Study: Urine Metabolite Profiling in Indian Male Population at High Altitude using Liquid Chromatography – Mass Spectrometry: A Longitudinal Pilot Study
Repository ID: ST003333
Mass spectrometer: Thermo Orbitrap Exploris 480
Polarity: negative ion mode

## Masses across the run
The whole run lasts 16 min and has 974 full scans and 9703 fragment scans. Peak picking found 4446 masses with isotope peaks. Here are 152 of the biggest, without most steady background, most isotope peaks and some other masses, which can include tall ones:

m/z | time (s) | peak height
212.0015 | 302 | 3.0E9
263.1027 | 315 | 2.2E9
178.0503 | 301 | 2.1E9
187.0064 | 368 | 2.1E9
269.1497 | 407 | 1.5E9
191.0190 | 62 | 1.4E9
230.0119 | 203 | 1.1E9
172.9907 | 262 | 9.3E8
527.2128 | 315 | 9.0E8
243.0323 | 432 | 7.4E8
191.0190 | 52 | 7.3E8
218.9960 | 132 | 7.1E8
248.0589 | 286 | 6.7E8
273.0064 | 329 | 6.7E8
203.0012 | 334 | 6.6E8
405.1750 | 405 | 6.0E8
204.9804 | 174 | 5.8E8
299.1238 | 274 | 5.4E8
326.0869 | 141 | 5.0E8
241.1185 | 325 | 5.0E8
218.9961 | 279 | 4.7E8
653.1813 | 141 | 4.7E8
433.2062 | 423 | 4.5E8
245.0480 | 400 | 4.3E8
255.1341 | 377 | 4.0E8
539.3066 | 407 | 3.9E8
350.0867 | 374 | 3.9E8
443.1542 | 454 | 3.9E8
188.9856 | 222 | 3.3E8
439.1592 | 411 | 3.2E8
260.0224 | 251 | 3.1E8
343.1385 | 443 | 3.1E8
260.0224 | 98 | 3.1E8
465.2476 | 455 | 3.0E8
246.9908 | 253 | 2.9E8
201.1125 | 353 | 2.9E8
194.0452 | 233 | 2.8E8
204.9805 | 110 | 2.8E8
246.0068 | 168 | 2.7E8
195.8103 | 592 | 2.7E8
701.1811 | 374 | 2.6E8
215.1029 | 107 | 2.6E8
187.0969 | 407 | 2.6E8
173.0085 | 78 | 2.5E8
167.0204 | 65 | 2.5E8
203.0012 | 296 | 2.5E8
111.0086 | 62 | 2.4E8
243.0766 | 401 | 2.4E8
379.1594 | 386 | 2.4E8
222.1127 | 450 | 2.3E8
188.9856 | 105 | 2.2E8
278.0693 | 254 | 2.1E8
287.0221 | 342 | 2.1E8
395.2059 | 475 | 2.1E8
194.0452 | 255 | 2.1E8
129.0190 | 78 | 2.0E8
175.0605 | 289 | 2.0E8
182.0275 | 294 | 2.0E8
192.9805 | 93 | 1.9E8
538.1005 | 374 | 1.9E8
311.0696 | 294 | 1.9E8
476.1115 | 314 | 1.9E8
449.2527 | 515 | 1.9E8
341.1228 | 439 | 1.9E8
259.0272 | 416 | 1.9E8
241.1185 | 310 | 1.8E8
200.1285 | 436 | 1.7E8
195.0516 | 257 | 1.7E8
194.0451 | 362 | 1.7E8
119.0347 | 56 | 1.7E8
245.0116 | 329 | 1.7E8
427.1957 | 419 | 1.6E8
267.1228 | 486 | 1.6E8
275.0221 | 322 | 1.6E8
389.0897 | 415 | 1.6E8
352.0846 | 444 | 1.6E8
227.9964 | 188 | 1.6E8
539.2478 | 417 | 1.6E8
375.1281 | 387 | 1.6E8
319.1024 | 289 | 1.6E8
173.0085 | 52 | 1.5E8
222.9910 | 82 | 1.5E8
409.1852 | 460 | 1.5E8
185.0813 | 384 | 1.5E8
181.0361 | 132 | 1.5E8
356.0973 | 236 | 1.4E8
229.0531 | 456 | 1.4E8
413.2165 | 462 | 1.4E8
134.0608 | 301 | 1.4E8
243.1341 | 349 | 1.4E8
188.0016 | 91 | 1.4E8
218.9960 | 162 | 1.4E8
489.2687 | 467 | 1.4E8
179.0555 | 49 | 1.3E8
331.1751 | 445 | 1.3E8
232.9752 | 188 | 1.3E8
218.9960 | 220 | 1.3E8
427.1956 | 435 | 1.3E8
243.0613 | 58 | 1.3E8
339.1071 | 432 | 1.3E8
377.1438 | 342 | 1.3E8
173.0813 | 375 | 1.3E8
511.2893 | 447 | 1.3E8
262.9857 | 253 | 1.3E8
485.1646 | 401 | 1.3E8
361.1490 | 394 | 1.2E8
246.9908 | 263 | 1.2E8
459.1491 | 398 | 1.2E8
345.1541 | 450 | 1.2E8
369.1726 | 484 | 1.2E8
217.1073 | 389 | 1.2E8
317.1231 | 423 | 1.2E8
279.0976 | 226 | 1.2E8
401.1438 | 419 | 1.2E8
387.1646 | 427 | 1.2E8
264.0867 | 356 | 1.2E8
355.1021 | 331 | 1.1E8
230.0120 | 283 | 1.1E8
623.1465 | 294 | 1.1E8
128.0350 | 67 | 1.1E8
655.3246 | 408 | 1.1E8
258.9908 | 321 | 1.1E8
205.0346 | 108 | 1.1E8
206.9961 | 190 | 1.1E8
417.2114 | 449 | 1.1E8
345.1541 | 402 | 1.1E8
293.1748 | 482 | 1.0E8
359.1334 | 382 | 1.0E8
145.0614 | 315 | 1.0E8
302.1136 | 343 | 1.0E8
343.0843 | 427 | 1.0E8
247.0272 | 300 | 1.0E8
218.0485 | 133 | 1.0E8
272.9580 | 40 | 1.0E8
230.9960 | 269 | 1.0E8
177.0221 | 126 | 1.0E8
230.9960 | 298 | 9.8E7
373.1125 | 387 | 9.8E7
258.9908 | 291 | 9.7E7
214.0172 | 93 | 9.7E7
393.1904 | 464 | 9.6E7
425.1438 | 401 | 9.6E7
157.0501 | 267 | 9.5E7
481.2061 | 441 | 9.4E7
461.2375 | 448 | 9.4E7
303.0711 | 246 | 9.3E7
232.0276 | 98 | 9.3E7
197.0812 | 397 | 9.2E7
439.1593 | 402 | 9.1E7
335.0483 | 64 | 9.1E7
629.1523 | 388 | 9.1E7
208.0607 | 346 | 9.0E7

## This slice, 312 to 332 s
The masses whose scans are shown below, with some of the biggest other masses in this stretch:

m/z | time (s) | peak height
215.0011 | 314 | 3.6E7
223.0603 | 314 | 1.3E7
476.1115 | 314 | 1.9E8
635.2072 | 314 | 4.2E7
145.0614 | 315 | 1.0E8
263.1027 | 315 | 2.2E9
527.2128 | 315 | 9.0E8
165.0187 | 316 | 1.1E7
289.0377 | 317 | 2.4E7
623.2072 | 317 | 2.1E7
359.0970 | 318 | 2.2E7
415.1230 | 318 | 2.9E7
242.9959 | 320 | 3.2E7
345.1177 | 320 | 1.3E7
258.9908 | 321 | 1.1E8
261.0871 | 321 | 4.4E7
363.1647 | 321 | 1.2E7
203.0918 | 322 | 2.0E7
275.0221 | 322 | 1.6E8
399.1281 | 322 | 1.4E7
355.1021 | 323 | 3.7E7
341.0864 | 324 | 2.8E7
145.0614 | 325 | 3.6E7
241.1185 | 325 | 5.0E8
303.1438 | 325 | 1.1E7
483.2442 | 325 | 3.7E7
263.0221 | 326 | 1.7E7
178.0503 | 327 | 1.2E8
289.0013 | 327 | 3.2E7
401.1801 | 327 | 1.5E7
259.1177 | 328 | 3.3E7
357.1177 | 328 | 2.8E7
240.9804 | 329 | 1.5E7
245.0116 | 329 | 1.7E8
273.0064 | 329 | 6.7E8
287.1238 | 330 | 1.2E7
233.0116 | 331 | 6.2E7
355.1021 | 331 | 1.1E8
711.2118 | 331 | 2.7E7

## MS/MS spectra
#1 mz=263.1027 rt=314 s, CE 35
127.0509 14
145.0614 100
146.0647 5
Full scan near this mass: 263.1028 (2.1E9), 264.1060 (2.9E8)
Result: Ion formula C13H15N2O4-; adduct and structure open. (p = 1.00). Likely class: Carboxylic acids and derivatives.
Assigned peaks: 145.0614 C5H9N2O3- (loss of C8H6O); 127.0509 C5H7N2O2- (loss of C8H8O2)

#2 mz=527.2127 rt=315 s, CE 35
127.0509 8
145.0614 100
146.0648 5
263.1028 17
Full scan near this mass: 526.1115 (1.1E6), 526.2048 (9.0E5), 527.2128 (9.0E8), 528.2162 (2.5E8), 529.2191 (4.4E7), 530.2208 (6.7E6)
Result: Ion formula C26H31N4O8-; adduct and structure open. (p = 0.99). Likely class: Carboxylic acids and derivatives.
Assigned peaks: 263.1028 C13H15N2O4-; 145.0614 C5H9N2O3-; 127.0509 C5H7N2O2-

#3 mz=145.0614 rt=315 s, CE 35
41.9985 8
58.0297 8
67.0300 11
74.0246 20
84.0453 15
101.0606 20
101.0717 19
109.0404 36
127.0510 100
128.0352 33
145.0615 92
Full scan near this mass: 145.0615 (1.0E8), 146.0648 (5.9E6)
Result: Appears at about the same time as scan 1, which has this ion among its fragments, so it may be a piece broken off in the ion source. Going by this scan only: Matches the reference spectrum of Glutamine. Formula C5H10N2O3, ion [M-H]-, structure NC(=O)CCC(N)C(=O)O. Could also be Ala-gly (CC(N)C(=O)NCC(=O)O). (Organic acids and derivatives / Carboxylic acids and derivatives).
Assigned peaks: 145.0615 precursor; 128.0352 C5H6NO3- (loss of NH3); 127.0510 C5H7N2O2- (loss of H2O); 109.0404 C5H5N2O- (loss of 2 H2O); 101.0717 C4H9N2O- (loss of CO2); 84.0453 C4H6NO- (loss of CH3NO2); 74.0246 C2H4NO2- (loss of C3H5NO)

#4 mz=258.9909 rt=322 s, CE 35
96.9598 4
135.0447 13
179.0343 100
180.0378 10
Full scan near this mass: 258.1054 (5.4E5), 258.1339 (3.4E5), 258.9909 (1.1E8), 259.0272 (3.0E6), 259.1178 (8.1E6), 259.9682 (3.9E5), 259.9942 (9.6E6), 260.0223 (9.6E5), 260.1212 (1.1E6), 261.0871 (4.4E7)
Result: C9H7O7S-; most likely C9H8O7S as [M-H]-. No structure assigned. (p = 1.00).
Ranked candidates for C9H8O7S [M-H]-: caffeic acid 3-sulfate, O=C(O)C=Cc1ccc(O)c(OS(=O)(=O)O)c1, p=0.17; Caffeic acid 4-O-sulfate, O=C(O)C=Cc1ccc(OS(=O)(=O)O)c(O)c1, p=0.17; other, p=0.66
Assigned peaks: 179.0343 C9H7O4- (loss of SO3); 135.0447 C8H7O2- (loss of CO5S); 96.9598 HO4S- (loss of C9H6O3)

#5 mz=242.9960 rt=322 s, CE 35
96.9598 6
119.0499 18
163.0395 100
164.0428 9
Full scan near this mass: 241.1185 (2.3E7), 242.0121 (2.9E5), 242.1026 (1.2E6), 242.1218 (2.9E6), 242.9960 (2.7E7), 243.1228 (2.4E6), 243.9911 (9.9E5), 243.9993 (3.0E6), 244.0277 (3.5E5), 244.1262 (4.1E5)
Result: C9H7O6S-; most likely C9H8O6S as [M-H]-. No structure assigned. (p = 0.99).
Assigned peaks: 163.0395 C9H7O3- (loss of SO3); 119.0499 C8H7O- (loss of CO5S); 96.9598 HO4S- (loss of C9H6O2)

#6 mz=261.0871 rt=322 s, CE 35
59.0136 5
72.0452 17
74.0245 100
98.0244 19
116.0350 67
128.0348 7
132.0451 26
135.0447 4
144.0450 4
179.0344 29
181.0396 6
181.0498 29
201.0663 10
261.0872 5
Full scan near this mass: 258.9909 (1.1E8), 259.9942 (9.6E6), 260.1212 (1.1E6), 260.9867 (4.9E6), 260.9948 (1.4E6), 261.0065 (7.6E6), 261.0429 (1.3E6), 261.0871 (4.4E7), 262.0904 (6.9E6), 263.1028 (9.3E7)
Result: Ion formula C13H13N2O4-; adduct and structure open. (p = 1.00).
Assigned peaks: 261.0872 precursor; 201.0663 C11H9N2O2- (loss of C2H4O2); 181.0498 C9H9O4- (loss of C4H4N2); 179.0344 C9H7O4- (loss of C4H6N2); 144.0450 C9H6NO- (loss of C4H7NO3); 135.0447 C8H7O2- (loss of C5H6N2O2); 132.0451 C8H6NO- (loss of C5H7NO3); 128.0348 C5H6NO3- (loss of C8H7NO); 116.0350 C4H6NO3- (loss of C9H7NO); 98.0244 C4H4NO2- (loss of C9H9NO2); 74.0245 C2H4NO2- (loss of C11H9NO2); 72.0452 C3H6NO- (loss of C10H7NO3); 59.0136 C2H3O2-

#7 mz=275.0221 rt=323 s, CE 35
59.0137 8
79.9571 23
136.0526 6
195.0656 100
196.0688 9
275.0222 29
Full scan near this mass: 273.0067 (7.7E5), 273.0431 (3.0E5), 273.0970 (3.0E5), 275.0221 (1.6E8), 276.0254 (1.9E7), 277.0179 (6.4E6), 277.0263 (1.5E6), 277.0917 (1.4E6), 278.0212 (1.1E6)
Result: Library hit: Dihydro-ferulic acid sulfate; C10H12O7S; [M-H]-; S(=O)(=O)(O)Oc1ccc(CCC(=O)O)cc1OC. Class: Phenylpropanoic acids.
Assigned peaks: 275.0222 precursor; 195.0656 C10H11O4- (piece *Oc1ccc(CCC(=O)O)cc1OC); 59.0137 C2H3O2- acetate or sugar cross-ring ion

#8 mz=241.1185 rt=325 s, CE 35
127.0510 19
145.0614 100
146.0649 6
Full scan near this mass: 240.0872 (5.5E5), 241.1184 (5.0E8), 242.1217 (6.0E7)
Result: Ion formula C11H17N2O4-; adduct and structure open. (p = 1.00). Likely class: Carboxylic acids and derivatives.
Assigned peaks: 145.0614 C5H9N2O3- (loss of C6H8O); 127.0510 C5H7N2O2- (loss of C6H10O2)

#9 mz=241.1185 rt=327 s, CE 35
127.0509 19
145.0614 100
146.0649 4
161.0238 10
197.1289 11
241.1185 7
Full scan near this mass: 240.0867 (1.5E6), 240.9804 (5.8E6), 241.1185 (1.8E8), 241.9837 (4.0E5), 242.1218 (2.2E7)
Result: Ion formula C11H17N2O4-; adduct and structure open. (p = 1.00).
Assigned peaks: 241.1185 precursor; 197.1289 C10H17N2O2- (loss of CO2); 145.0614 C5H9N2O3- (loss of C6H8O); 127.0509 C5H7N2O2- (loss of C6H10O2)

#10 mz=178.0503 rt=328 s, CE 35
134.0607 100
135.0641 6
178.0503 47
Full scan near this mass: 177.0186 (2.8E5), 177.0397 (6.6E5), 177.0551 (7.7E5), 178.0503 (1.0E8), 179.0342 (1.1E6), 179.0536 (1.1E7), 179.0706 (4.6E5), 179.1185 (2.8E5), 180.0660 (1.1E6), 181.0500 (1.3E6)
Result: Ion formula C9H8NO3-; adduct and structure open. (p = 1.00).
Assigned peaks: 178.0503 precursor; 134.0607 C8H8NO- (loss of CO2)

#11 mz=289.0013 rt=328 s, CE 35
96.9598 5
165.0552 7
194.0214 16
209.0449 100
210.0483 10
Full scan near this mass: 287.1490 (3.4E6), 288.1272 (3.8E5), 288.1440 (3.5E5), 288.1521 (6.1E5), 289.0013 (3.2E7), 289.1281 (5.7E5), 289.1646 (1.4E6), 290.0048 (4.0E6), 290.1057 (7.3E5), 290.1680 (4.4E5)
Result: C10H9O8S-; most likely C10H10O8S as [M-H]-. No structure assigned. (p = 1.00). Likely class: Cinnamic acids and derivatives.
Ranked candidates for C10H10O8S [M-H]-: COc1cc(C=CC(=O)O)cc(O)c1OS(=O)(=O)O (in silico), p=0.05; COc1cc(C=CC(=O)O)cc(OS(=O)(=O)O)c1O (in silico), p=0.05; other, p=0.90
Assigned peaks: 209.0449 C10H9O5- (loss of SO3); 194.0214 C9H6O5-•; 165.0552 C9H9O3- (loss of CO5S); 96.9598 HO4S- (loss of C10H8O4)

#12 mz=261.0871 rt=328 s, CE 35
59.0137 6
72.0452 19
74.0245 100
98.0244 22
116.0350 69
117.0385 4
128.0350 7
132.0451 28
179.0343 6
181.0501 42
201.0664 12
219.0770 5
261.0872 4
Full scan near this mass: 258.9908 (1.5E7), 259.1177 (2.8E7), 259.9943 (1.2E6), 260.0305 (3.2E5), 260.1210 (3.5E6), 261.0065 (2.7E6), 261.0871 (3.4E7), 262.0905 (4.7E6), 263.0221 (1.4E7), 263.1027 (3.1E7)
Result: Ion formula C13H13N2O4-; adduct and structure open. (p = 1.00).
Assigned peaks: 261.0872 precursor; 219.0770 C11H11N2O3- (loss of C2H2O); 201.0664 C11H9N2O2- (loss of C2H4O2); 181.0501 C9H9O4- (loss of C4H4N2); 179.0343 C9H7O4- (loss of C4H6N2); 132.0451 C8H6NO- (loss of C5H7NO3); 128.0350 C5H6NO3- (loss of C8H7NO); 116.0350 C4H6NO3- (loss of C9H7NO); 98.0244 C4H4NO2- (loss of C9H9NO2); 74.0245 C2H4NO2- (loss of C11H9NO2); 72.0452 C3H6NO- (loss of C10H7NO3); 59.0137 C2H3O2-

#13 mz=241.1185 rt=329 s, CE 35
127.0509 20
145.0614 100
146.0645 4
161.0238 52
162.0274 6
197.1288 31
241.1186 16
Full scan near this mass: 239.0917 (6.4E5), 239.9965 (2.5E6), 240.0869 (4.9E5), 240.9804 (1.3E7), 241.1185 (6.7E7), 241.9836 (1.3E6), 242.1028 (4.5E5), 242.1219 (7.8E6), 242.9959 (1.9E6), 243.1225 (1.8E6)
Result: Best ion formula, uncertain: C11H17N2O4-. (p = 0.80).
Assigned peaks: 241.1186 precursor; 197.1288 C10H17N2O2- (loss of CO2); 145.0614 C5H9N2O3- (loss of C6H8O); 127.0509 C5H7N2O2- (loss of C6H10O2)

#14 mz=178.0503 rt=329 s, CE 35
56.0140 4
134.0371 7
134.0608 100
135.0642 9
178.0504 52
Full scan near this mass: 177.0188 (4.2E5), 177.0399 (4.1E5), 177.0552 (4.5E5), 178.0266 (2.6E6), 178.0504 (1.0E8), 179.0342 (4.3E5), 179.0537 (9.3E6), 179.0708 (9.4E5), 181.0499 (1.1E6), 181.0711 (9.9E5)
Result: Ion formula C9H8NO3-; adduct and structure open. (p = 1.00).
Assigned peaks: 178.0504 precursor; 134.0608 C8H8NO- (loss of CO2); 56.0140 C2H2NO- (loss of C7H6O2)

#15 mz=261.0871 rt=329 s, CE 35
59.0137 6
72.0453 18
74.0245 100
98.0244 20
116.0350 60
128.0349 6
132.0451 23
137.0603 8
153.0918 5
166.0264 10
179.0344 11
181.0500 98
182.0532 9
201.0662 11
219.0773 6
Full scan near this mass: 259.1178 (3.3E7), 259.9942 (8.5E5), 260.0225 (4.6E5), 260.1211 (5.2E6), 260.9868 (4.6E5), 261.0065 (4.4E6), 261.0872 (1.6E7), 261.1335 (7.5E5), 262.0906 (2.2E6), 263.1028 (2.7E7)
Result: Ion formula C13H13N2O4-; adduct and structure open. (p = 1.00).
Assigned peaks: 219.0773 C11H11N2O3- (loss of C2H2O); 201.0662 C11H9N2O2- (loss of C2H4O2); 181.0500 C9H9O4- (loss of C4H4N2); 179.0344 C9H7O4- (loss of C4H6N2); 137.0603 C8H9O2- (loss of C5H4N2O2); 132.0451 C8H6NO- (loss of C5H7NO3); 128.0349 C5H6NO3- (loss of C8H7NO); 116.0350 C4H6NO3- (loss of C9H7NO); 98.0244 C4H4NO2- (loss of C9H9NO2); 74.0245 C2H4NO2- (loss of C11H9NO2); 72.0453 C3H6NO- (loss of C10H7NO3); 59.0137 C2H3O2-

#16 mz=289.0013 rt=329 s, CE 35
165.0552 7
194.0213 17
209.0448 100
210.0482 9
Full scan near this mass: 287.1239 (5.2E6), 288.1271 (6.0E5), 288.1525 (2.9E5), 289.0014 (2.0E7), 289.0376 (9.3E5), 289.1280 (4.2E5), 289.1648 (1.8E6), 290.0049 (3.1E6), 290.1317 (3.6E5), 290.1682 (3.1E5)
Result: C10H9O8S-; most likely C10H10O8S as [M-H]-. No structure assigned. (p = 1.00). Likely class: Cinnamic acids and derivatives.
Ranked candidates for C10H10O8S [M-H]-: COc1cc(C=CC(=O)O)cc(O)c1OS(=O)(=O)O (in silico), p=0.05; COc1cc(C=CC(=O)O)cc(OS(=O)(=O)O)c1O (in silico), p=0.05; other, p=0.90
Assigned peaks: 209.0448 C10H9O5- (loss of SO3); 194.0213 C9H6O5-•; 165.0552 C9H9O3- (loss of CO5S)

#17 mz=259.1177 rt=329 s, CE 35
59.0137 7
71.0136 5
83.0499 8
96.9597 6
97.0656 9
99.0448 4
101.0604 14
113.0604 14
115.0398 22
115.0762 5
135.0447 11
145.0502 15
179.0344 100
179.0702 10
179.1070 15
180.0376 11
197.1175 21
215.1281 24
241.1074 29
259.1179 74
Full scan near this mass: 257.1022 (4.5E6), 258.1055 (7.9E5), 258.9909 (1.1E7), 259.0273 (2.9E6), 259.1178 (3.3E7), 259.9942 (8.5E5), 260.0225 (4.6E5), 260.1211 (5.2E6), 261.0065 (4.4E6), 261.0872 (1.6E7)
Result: Ion formula C12H19O6-; adduct and structure open. (p = 0.97).
Assigned peaks: 259.1179 precursor; 241.1074 C12H17O5- (loss of H2O); 215.1281 C11H19O4- (loss of CO2); 197.1175 C11H17O3- (loss of CH2O3); 179.1070 C11H15O2- (loss of CH4O4); 179.0702 C10H11O3-; 179.0344 C9H7O4-; 145.0502 C6H9O4- (loss of C6H10O2); 135.0447 C8H7O2-; 115.0762 C6H11O2- (loss of C6H8O4); 115.0398 C5H7O3- (loss of C7H12O3); 113.0604 C6H9O2- (loss of C6H10O4); 101.0604 C5H9O2- (loss of C7H10O4); 99.0448 C5H7O2- (loss of C7H12O4); 97.0656 C6H9O- (loss of C6H10O5); 83.0499 C5H7O- (loss of C7H12O5); 71.0136 C3H3O2- (loss of C9H16O4); 59.0137 C2H3O2-

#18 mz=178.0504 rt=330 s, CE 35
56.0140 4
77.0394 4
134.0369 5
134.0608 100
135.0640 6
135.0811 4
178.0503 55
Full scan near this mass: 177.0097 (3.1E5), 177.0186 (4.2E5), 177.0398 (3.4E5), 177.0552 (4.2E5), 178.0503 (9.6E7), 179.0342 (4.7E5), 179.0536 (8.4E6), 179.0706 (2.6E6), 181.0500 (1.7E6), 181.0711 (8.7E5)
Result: Ion formula C9H8NO3-; adduct and structure open. (p = 1.00).
Assigned peaks: 178.0503 precursor; 134.0608 C8H8NO- (loss of CO2); 77.0394 C6H5- (loss of C3H3NO3); 56.0140 C2H2NO- (loss of C7H6O2)

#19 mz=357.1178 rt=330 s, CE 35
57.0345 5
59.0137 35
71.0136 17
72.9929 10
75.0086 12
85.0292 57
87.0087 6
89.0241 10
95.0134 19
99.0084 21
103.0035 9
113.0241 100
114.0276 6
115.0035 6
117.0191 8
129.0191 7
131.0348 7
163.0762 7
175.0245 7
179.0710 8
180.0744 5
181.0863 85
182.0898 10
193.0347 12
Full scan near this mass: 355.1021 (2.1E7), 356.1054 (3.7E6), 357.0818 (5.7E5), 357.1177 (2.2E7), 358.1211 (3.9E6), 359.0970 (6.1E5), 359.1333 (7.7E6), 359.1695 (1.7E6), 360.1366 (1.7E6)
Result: C16H21O9-; most likely C16H22O9 as [M-H]-. No structure assigned. (p = 0.99).
Assigned peaks: 193.0347 C6H9O7- (loss of C10H12O2); 181.0863 C10H13O3- (loss of C6H8O6); 179.0710 C10H11O3- (loss of C6H10O6); 175.0245 C6H7O6- (loss of C10H14O3); 163.0762 C10H11O2- (loss of C6H10O7); 131.0348 C5H7O4-; 129.0191 C5H5O4-; 117.0191 C4H5O4-; 115.0035 C4H3O4-; 113.0241 C5H5O3-; 103.0035 C3H3O4-; 99.0084 C4H3O3-; 95.0134 C5H3O2-; 89.0241 C3H5O3-; 87.0087 C3H3O3-; 85.0292 C4H5O2-; 75.0086 C2H3O3-; 72.9929 C2HO3-; 71.0136 C3H3O2-; 59.0137 C2H3O2-; 57.0345 C3H5O-

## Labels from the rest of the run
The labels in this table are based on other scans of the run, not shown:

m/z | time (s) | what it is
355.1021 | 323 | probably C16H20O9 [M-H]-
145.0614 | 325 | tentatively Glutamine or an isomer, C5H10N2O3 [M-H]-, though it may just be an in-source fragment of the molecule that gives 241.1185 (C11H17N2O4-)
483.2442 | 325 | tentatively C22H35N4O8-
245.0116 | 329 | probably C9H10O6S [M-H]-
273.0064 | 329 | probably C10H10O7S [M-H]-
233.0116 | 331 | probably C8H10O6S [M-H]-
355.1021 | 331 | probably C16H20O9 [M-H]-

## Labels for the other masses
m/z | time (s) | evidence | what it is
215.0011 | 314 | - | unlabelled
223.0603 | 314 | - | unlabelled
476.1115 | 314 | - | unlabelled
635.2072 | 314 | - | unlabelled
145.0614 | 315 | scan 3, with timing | putatively Glutamine or an isomer, C5H10N2O3 [M-H]-, though it may just be an in-source fragment of the molecule that gives 263.1027 (C13H15N2O4-)
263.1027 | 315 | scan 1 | C13H15N2O4-
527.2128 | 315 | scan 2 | C26H31N4O8-
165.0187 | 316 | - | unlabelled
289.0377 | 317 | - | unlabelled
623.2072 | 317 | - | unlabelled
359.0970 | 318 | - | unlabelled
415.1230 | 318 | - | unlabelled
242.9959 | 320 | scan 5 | probably C9H8O6S [M-H]-
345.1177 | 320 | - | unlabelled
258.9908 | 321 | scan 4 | probably C9H8O7S [M-H]-
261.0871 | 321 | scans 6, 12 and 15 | C13H13N2O4-
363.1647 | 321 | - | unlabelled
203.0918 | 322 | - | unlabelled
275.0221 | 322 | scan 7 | putatively Dihydro-ferulic acid sulfate, C10H12O7S [M-H]-
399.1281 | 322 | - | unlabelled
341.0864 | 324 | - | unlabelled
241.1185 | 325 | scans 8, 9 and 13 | C11H17N2O4-
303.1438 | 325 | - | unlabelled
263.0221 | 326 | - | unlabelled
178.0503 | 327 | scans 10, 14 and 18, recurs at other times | C9H8NO3- (perhaps background, or a peak's tail)
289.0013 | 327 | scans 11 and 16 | probably C10H10O8S [M-H]-
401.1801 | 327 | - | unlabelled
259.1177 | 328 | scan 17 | C12H19O6-
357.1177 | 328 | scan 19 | probably C16H22O9 [M-H]-
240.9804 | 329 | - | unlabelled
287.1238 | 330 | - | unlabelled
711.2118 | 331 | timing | probably [2M-H]- of the molecule that gives 355.1021 (C16H20O9)

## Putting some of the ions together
- At 331 s, 2 masses probably come from one molecule, C16H20O9: 355.1021 [M-H]- and 711.2118 [2M-H]-.